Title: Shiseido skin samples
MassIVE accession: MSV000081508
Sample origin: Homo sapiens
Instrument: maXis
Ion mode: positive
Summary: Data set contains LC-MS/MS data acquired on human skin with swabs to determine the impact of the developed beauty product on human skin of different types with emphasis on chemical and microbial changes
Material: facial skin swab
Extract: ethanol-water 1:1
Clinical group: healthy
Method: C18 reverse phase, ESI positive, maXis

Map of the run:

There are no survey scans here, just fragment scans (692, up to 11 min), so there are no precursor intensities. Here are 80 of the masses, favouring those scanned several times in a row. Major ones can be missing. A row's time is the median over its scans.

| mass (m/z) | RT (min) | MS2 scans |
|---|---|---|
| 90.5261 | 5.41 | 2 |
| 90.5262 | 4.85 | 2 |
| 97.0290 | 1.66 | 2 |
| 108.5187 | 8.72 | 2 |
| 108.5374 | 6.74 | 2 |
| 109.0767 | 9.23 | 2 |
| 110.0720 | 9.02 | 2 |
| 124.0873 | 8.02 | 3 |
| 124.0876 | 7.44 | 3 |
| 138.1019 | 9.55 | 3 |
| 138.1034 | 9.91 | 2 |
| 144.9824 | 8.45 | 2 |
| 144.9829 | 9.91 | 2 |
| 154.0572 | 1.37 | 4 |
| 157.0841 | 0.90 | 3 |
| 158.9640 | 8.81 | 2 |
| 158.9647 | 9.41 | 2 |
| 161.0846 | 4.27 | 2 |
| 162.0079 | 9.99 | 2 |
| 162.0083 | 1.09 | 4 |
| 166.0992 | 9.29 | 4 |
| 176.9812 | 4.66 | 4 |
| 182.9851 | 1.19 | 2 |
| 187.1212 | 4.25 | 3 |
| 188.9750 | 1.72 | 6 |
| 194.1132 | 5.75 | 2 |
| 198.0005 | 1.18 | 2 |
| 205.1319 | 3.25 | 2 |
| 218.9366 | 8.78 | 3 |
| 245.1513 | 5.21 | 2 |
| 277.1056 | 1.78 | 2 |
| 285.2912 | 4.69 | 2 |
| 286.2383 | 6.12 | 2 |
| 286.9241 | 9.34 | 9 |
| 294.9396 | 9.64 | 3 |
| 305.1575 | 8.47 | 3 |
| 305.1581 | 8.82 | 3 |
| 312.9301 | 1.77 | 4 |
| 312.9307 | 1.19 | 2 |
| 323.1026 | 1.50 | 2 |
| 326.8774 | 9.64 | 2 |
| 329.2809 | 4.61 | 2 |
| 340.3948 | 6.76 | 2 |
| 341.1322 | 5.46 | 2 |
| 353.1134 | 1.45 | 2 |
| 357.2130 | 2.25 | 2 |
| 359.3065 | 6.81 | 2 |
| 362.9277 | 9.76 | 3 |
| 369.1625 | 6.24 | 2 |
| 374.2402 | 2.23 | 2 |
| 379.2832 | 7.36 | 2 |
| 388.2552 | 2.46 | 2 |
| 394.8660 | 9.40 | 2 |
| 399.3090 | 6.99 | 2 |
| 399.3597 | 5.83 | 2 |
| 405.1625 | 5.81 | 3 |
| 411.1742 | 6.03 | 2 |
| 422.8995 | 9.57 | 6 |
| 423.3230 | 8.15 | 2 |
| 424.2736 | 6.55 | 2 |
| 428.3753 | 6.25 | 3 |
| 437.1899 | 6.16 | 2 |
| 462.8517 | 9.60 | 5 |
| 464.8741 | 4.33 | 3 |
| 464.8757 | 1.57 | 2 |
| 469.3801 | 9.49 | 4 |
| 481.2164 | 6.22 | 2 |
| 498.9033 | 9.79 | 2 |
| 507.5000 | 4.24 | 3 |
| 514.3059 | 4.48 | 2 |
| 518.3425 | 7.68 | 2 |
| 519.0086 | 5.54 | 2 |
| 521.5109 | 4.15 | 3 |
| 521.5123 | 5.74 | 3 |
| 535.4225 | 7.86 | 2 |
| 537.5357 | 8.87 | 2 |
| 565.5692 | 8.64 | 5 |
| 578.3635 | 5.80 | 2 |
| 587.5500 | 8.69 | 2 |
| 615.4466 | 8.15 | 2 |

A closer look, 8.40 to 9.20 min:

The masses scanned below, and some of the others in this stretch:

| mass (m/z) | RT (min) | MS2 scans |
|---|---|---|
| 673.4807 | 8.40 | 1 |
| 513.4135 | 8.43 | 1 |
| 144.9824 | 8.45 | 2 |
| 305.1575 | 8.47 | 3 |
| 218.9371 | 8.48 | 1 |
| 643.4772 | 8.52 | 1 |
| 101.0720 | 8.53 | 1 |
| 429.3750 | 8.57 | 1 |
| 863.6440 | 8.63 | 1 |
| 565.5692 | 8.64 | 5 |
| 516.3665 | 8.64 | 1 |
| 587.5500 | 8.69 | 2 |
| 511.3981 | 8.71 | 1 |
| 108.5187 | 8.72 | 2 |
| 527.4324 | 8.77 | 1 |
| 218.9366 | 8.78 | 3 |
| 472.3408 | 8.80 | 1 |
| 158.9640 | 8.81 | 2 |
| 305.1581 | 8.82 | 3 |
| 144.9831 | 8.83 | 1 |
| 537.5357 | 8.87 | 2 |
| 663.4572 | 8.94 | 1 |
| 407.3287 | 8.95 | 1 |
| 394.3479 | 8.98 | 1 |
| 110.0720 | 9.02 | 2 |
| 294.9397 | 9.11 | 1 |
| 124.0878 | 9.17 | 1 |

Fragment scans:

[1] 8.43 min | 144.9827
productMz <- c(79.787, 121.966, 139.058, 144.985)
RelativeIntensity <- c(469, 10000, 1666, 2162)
Ion formula C5H2N2NaS+; adduct and structure open. This scan alone may not settle the call. Much of the strong signal is not assigned to this ion.

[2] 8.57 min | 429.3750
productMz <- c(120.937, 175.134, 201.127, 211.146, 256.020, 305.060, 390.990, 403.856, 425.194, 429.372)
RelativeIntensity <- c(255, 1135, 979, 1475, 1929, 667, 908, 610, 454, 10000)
Tentative composition C29H49O2+. This scan alone may not settle the call.

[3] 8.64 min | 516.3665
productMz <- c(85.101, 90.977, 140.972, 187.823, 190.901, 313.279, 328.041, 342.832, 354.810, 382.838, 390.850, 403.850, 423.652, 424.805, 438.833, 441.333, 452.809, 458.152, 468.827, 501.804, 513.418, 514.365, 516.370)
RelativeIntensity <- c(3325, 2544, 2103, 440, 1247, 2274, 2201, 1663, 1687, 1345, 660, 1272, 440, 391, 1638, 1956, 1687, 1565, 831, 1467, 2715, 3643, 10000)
Precursor loses C2H5NO2 to 441.333. No formula scored well. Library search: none.

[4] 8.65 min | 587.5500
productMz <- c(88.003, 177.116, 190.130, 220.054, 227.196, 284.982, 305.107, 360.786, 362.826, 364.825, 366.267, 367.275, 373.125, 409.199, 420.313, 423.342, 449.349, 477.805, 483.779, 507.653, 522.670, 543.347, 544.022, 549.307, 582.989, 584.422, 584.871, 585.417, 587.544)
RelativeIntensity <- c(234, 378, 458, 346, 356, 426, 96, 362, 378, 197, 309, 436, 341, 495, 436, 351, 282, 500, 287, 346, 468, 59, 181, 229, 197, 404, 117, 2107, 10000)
Ion formula C36H72N2NaO2+; adduct and structure open. Another ion of the same compound would help confirm this.

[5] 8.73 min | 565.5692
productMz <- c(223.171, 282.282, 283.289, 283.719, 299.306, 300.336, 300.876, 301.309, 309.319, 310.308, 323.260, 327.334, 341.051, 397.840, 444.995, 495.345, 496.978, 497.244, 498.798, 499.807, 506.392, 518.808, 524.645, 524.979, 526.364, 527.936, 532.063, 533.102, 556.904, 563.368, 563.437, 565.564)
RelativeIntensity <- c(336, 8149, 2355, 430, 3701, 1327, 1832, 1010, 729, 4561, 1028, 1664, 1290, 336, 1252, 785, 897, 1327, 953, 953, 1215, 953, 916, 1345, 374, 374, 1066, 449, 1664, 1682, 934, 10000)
Ion formula C36H73N2O2+; adduct and structure open. This scan alone may not settle the call.

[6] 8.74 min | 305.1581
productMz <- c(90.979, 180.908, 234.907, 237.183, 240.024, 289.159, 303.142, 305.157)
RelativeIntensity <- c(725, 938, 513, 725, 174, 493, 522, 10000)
Tentative composition C12H26NaO7+. Another ion of the same compound would help confirm this.

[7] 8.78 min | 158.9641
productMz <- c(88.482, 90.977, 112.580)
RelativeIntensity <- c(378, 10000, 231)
Likely salt cluster ion. This scan alone may not settle the call.

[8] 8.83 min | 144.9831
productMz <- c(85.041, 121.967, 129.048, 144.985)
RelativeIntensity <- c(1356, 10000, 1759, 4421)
Ion formula C5H2N2NaS+; adduct and structure open. This scan alone may not settle the call. Much of the strong signal is not assigned to this ion.

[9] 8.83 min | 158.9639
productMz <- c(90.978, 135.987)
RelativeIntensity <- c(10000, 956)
Likely salt cluster ion.

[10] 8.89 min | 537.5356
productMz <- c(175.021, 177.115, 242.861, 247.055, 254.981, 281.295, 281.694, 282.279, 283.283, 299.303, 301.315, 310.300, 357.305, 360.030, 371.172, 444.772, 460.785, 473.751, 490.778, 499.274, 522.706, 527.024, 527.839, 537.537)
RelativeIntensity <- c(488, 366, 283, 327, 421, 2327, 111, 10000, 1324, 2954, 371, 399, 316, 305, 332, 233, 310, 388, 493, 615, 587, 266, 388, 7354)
Tentatively N-[2-(hexadecanoylamino)ethyl]hexadecanamide, CCCCCCCCCCCCCCCC(=O)NCCNC(=O)CCCCCCCCCCCCCCC or a related isomer (C34H68N2O2, [M+H]+). Class: Fatty Acyls. This scan alone may not settle the call.
Peaks:
m/z 281.295 C18H37N2+
m/z 282.279 C18H36NO+
m/z 299.303 C18H39N2O+
m/z 537.537 C34H69N2O2+ precursor

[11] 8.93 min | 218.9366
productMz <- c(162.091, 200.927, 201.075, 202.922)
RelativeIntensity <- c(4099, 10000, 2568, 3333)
Likely inorganic or metal-containing ion. This scan alone may not settle the call.

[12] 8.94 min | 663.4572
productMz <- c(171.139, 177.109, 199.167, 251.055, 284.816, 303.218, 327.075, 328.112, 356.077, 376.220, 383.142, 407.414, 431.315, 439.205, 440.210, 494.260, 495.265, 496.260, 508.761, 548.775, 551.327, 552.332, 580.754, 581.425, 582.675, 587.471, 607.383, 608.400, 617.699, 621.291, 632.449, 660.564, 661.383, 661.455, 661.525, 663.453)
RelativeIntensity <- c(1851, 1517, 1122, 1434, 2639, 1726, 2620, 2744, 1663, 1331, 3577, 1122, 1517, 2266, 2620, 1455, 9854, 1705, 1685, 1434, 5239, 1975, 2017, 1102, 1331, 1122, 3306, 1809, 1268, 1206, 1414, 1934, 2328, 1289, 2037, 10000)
Likely formula C42H63O4P ([M+H]+, ion C42H64O4P+).

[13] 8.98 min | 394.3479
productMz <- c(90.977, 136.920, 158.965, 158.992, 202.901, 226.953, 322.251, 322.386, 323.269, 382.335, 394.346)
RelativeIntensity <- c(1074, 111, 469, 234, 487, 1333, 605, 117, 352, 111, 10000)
Tentative composition C28H44N+. This scan alone may not settle the call.

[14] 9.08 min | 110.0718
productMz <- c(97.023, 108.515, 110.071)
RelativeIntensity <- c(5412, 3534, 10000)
Tentative composition C5H8N3+. This scan alone may not settle the call.

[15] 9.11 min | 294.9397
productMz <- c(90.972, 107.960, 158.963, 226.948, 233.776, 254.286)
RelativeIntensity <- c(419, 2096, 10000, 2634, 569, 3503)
Likely salt cluster ion.

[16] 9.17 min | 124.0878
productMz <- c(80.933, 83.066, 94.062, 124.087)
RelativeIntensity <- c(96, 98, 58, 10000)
Tentative composition C6H10N3+. This scan alone may not settle the call.

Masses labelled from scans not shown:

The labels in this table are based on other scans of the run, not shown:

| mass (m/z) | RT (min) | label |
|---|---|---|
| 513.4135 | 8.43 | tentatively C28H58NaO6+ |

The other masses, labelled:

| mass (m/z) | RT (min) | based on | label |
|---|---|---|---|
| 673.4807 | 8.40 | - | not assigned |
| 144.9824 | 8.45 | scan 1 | probably C5H2N2NaS+ (the spectrum may be mixed) |
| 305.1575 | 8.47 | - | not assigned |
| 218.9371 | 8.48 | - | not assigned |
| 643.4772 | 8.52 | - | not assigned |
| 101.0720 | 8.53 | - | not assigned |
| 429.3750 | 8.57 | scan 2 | tentatively C29H49O2+ |
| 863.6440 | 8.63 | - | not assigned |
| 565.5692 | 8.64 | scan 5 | probably C36H73N2O2+ |
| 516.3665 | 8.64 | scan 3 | not assigned |
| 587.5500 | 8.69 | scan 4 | probably C36H72N2NaO2+ |
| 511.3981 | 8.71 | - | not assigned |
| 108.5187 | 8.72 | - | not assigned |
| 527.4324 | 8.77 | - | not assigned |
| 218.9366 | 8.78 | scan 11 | probably an inorganic or metal-containing ion |
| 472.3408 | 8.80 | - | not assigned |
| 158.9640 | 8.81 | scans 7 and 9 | probably a salt cluster ion |
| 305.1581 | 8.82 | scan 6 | tentatively C12H26NaO7+ |
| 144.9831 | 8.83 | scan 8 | probably C5H2N2NaS+ (the spectrum may be mixed) |
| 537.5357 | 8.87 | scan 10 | tentatively N-[2-(hexadecanoylamino)ethyl]hexadecanamide or an isomer, C34H68N2O2 [M+H]+, usually a lab contaminant |
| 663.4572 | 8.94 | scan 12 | probably C42H63O4P [M+H]+ |
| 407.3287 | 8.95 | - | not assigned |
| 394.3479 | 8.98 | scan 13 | tentatively C28H44N+ |
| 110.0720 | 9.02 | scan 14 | tentatively C5H8N3+ |
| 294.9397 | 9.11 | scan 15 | probably a salt cluster ion |
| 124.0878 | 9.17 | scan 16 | tentatively C6H10N3+ |